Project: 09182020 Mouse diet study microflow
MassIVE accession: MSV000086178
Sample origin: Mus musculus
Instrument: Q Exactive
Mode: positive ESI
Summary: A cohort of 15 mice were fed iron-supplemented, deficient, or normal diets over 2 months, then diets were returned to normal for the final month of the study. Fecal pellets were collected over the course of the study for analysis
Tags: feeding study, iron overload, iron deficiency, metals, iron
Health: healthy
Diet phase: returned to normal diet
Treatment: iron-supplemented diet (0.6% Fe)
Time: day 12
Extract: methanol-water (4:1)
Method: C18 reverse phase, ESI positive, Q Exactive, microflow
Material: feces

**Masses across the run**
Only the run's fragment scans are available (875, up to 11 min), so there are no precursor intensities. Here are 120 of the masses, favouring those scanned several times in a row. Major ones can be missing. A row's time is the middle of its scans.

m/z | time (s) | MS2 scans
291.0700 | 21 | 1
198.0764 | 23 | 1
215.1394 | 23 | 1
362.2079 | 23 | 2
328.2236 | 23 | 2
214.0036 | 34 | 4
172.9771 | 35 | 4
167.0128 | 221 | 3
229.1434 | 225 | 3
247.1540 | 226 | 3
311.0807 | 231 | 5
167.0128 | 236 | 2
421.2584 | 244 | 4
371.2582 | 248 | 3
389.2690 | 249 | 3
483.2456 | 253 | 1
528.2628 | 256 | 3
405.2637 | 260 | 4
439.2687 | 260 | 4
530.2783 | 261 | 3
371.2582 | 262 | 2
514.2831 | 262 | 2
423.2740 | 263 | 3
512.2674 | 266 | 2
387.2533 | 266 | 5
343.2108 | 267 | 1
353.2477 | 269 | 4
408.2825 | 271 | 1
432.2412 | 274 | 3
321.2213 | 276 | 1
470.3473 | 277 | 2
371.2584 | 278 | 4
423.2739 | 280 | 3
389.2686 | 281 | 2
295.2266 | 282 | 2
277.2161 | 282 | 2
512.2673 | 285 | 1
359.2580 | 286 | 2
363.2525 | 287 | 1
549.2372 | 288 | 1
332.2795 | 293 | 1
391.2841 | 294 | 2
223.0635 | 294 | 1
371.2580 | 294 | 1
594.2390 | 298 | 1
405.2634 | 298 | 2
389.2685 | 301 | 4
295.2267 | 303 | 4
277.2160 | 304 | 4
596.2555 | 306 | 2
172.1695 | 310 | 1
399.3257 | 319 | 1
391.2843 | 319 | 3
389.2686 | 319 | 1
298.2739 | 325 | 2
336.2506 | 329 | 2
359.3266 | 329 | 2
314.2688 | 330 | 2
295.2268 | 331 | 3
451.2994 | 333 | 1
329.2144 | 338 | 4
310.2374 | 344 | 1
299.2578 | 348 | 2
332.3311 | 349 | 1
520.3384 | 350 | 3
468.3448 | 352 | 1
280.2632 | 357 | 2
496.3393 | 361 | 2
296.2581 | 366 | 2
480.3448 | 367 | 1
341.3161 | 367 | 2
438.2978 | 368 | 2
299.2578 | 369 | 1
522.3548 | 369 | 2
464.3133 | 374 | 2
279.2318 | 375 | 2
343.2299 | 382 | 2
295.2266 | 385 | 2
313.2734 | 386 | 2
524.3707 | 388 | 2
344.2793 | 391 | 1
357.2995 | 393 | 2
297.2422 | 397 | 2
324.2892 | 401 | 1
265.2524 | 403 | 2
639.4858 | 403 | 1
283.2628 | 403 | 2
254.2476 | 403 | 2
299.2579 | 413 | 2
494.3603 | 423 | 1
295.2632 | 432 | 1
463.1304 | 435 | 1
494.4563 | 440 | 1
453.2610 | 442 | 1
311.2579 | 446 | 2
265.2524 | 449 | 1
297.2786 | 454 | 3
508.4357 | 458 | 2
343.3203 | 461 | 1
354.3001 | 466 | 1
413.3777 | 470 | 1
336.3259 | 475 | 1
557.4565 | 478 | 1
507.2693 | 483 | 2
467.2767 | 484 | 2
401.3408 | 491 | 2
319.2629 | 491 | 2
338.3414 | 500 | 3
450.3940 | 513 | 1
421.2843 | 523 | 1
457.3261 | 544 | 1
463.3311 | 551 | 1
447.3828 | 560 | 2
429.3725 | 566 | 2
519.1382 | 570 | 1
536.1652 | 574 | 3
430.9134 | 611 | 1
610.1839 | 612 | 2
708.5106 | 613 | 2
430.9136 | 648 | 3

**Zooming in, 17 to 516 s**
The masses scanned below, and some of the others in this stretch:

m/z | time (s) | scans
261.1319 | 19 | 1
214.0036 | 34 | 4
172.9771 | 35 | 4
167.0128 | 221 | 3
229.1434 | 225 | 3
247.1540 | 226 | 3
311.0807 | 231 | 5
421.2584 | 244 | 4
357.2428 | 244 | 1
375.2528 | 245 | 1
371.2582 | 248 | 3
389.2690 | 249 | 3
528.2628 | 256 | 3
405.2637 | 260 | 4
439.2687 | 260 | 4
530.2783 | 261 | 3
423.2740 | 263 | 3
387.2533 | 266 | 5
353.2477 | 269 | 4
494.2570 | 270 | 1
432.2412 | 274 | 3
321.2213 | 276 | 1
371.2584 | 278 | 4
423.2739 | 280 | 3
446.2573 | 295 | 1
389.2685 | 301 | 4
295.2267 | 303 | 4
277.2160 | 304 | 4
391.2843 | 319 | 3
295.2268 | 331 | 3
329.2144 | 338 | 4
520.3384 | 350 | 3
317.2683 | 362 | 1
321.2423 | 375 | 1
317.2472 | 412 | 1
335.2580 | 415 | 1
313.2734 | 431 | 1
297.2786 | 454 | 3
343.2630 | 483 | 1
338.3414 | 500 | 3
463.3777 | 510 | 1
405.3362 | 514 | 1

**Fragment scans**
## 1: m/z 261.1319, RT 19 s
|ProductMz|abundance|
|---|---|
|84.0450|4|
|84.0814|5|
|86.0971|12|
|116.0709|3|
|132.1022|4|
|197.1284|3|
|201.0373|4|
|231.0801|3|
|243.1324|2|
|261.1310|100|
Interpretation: Low-mass fragments fit 132.1022 C6H14NO2+, 116.0709 C5H10NO2+, 86.0971 C5H12N+, 84.0814 C5H10N+, 84.0450 C4H6NO+.

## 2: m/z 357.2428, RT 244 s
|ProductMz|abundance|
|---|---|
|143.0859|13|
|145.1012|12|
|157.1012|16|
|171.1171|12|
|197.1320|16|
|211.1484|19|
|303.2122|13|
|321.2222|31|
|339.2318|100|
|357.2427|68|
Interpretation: Composition C23H33O3+; not identified further. Likely class: Steroids and steroid derivatives.
Peak assignments:
- 143.0859 C11H11+
- 145.1012 C11H13+
- 157.1012 C12H13+
- 171.1171 C13H15+
- 211.1484 C16H19+
- 303.2122 C23H27+ (3 H2O lost)
- 321.2222 C23H29O+ (2 H2O lost)
- 357.2427 precursor

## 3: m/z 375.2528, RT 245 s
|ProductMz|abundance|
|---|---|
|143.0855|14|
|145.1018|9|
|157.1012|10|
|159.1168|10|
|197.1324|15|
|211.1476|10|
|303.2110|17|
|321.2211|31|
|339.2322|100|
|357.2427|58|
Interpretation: [M+H]+ of C23H34O4; a weak lead is Digitoxigenin, CC12CCC(O)CC1CCC1C2CCC2(C)C(C3=CC(=O)OC3)CCC12O or something close to it. Likely class: Steroids and steroid derivatives.
Peak assignments:
- 143.0855 C11H11+
- 145.1018 C11H13+
- 157.1012 C12H13+
- 159.1168 C12H15+
- 197.1324 C15H17+
- 303.2110 C23H27+
- 339.2322 C23H31O2+ (2 H2O lost)
- 357.2427 C23H33O3+ (H2O lost)
Possible structures for C23H34O4 [M+H]+ (probability):
- Digitoxigenin, CC12CCC(O)CC1CCC1C2CCC2(C)C(C3=CC(=O)OC3)CCC12O: 0.18
- CC12CCC(O)CC1CCC1C2CCC2(C)C1CCC2(O)C1=CC(=O)OC1: 0.04
- other: 0.78

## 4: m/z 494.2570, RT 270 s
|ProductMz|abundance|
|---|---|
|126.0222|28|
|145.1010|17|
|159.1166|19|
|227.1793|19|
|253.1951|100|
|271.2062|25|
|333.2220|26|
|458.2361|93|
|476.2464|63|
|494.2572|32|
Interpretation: Tentative composition C26H40NO6S+. This ion alone may not settle the call.
Peak assignments:
- 126.0222 C2H8NO3S+
- 145.1010 C11H13+
- 159.1166 C12H15+
- 227.1793 C17H23+
- 253.1951 C19H25+
- 271.2062 C19H27O+
- 333.2220 C24H29O+
- 458.2361 C26H36NO4S+ (2 H2O lost)
- 494.2572 precursor

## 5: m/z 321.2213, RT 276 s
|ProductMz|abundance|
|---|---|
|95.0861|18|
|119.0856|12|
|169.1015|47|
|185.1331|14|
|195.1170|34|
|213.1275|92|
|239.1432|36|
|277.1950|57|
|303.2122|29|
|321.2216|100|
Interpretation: Likely formula C23H28O ([M+H]+, ion C23H29O+).
Peak assignments:
- 95.0861 C7H11+
- 119.0856 C9H11+
- 169.1015 C13H13+
- 185.1331 C14H17+
- 195.1170 C15H15+
- 213.1275 C15H17O+
- 239.1432 C17H19O+ (C6H10 lost)
- 277.1950 C21H25+ (C2H4O lost)
- 303.2122 C23H27+ (H2O lost)
- 321.2216 precursor
Possible structures for C23H28O [M+H]+ (probability):
- CC1=CC2=CCC3=C(CCC45C(=O)CCC4(C)CC=C35)C2(C)CC1: 0.10
- other: 0.90

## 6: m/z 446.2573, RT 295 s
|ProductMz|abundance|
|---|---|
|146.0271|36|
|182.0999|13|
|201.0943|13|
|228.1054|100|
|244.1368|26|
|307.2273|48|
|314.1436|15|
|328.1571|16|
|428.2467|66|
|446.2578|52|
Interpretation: Tentative formulas, best first: C22H40NO6S+ 0.56. If right, neutral C22H39NO6S, [M+H]+. Under C22H40NO6S+: assigned product ions: 428.2467 C22H38NO5S+, 314.1436 C15H24NO4S+, 307.2273 C19H31O3+, 244.1368 C12H22NO2S+, 228.1054 C11H18NO2S+, 201.0943 C10H17O2S+, 182.0999 C10H16NS+, 146.0271 C5H8NO2S+.

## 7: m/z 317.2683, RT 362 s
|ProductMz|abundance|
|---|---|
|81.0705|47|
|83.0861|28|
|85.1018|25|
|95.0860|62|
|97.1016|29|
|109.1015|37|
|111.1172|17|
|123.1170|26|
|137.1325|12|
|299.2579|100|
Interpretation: Composition C18H37O4+; not identified further. Likely class: Glycerolipids.
Peak assignments:
- 81.0705 C6H9+
- 83.0861 C6H11+
- 85.1018 C6H13+
- 95.0860 C7H11+
- 97.1016 C7H13+
- 109.1015 C8H13+
- 111.1172 C8H15+
- 123.1170 C9H15+
- 137.1325 C10H17+

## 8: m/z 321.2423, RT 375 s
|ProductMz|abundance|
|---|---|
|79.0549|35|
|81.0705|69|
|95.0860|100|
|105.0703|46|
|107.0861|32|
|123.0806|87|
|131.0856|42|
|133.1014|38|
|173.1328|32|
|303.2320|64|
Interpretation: Composition C20H33O3+; not identified further.
Peak assignments:
- 79.0549 C6H7+
- 81.0705 C6H9+
- 95.0860 C7H11+
- 105.0703 C8H9+
- 107.0861 C8H11+
- 123.0806 C8H11O+
- 131.0856 C10H11+
- 133.1014 C10H13+
- 173.1328 C13H17+
- 303.2320 C20H31O2+ (H2O lost)

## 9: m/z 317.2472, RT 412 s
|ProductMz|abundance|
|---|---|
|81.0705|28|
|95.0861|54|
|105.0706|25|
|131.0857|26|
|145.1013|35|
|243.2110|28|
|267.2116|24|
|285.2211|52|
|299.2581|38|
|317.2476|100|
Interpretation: Composition C21H33O2+; not identified further.
Peak assignments:
- 81.0705 C6H9+
- 95.0861 C7H11+
- 105.0706 C8H9+
- 131.0857 C10H11+
- 145.1013 C11H13+
- 243.2110 C18H27+ (C3H6O2 lost)
- 267.2116 C20H27+
- 317.2476 precursor

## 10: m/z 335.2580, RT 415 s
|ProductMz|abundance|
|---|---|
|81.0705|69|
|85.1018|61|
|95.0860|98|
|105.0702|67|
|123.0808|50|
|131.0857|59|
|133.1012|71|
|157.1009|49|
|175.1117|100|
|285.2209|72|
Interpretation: Composition C21H35O3+; not identified further.
Peak assignments:
- 81.0705 C6H9+
- 85.1018 C6H13+
- 95.0860 C7H11+
- 105.0702 C8H9+
- 123.0808 C8H11O+
- 131.0857 C10H11+
- 133.1012 C10H13+
- 157.1009 C12H13+
- 175.1117 C12H15O+

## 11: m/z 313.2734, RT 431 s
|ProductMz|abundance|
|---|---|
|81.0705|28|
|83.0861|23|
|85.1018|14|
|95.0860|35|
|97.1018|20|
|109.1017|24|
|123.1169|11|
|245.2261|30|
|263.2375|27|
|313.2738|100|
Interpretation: Likely the lipid FA 18:1;O methyl ester (C19H36O3, [M+H]+).
Peak assignments:
- 81.0705 C6H9+
- 83.0861 C6H11+
- 85.1018 C6H13+
- 95.0860 C7H11+
- 97.1018 C7H13+
- 109.1017 C8H13+
- 123.1169 C9H15+
- 263.2375 C18H31O+
- 313.2738 precursor

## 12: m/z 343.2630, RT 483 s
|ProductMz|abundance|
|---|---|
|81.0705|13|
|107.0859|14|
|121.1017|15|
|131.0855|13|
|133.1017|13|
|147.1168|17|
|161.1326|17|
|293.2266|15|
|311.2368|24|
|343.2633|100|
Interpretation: Tentative composition C23H35O2+.
Peak assignments:
- 81.0705 C6H9+
- 107.0859 C8H11+
- 131.0855 C10H11+
- 133.1017 C10H13+
- 147.1168 C11H15+
- 161.1326 C12H17+
- 293.2266 C22H29+
- 343.2633 precursor

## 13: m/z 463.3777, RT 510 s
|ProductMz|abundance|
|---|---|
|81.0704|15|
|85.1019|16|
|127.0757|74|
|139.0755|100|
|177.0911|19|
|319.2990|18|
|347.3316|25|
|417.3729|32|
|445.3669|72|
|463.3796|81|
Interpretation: Likely formula C29H50O4 ([M+H]+, ion C29H51O4+).
Peak assignments:
- 81.0704 C6H9+
- 85.1019 C6H13+
- 127.0757 C7H11O2+
- 139.0755 C8H11O2+
- 177.0911 C11H13O2+
- 347.3316 C24H43O+
- 417.3729 C28H49O2+ (CH2O2 lost)
- 463.3796 precursor
Possible structures for C29H50O4 [M+H]+ (probability):
- Alpha-Tocospiro A, CC(=O)C1(O)C(C)=C(C)C(=O)C12CCC(C)(CCCC(C)CCCC(C)CCCC(C)C)O2: 0.15
- CC(=O)C12OC(C)(CCCC(C)CCCC(C)CCCC(C)C)CCC1(O)C(=O)C(C)=C2C: 0.09
- CC1=C(CCC(C)(O)CCCC(C)CCCC(C)CCCC(C)C)C(=O)C2(C)OC2(C)C1=O: 0.05
- CC1=C(C)C(=O)C2(C)OC(C)(CCCC(C)CCCC(C)CCCC(C)C)CCC2(O)C1=O: 0.04
- CC1=C(C)C(=O)C2(CCC(C)(O)CCCC(C)CCCC(C)CCCC(C)C)OC2(C)C1=O: 0.04
- other: 0.63

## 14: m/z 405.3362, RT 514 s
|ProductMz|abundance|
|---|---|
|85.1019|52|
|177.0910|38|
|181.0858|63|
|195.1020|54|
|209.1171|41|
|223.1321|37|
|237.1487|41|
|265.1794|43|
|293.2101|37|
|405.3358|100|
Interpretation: Tentative composition C26H45O3+.
Peak assignments:
- 85.1019 C6H13+
- 177.0910 C11H13O2+
- 181.0858 C10H13O3+
- 195.1020 C11H15O3+
- 209.1171 C12H17O3+
- 237.1487 C14H21O3+
- 405.3358 precursor

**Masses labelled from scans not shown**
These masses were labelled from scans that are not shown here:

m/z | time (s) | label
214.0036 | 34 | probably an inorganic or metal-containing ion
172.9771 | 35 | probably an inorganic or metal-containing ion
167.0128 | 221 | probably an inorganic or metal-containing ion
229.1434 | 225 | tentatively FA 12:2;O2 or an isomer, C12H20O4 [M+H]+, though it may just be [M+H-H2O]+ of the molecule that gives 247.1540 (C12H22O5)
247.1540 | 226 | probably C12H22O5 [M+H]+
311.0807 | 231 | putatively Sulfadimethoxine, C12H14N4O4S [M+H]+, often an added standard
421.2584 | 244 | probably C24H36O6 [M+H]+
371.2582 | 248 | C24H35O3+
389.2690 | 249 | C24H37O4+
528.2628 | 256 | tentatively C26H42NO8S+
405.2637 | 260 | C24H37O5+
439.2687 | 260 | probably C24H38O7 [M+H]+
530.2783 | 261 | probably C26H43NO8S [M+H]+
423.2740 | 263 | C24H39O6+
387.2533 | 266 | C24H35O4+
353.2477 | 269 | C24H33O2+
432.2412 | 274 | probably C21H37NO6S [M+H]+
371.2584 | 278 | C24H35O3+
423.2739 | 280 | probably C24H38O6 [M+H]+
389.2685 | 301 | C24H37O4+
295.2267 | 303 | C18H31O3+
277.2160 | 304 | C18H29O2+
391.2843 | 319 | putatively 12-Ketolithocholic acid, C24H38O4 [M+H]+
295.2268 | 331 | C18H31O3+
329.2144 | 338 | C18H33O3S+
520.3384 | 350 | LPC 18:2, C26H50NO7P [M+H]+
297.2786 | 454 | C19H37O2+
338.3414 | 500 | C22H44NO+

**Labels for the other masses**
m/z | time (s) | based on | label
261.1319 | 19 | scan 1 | unassigned
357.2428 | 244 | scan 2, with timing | probably [M+H-H2O]+ of the molecule that gives 375.2528 (tentatively Digitoxigenin or an isomer)
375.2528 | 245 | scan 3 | tentatively Digitoxigenin or an isomer, C23H34O4 [M+H]+
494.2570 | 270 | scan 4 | tentatively C26H40NO6S+
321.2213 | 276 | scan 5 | probably C23H28O [M+H]+
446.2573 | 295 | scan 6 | unassigned
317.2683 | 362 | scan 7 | C18H37O4+
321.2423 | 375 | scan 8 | C20H33O3+
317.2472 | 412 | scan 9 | C21H33O2+
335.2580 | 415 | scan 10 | C21H35O3+
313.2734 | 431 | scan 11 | likely FA 18:1;O methyl ester, C19H36O3 [M+H]+
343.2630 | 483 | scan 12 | tentatively C23H35O2+
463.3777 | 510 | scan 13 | probably C29H50O4 [M+H]+
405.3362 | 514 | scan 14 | tentatively C26H45O3+

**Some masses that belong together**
- At 245 s, 2 masses probably come from one molecule, tentatively Digitoxigenin or an isomer (C23H34O4): 375.2528 [M+H]+ and 357.2428 [M+H-H2O]+.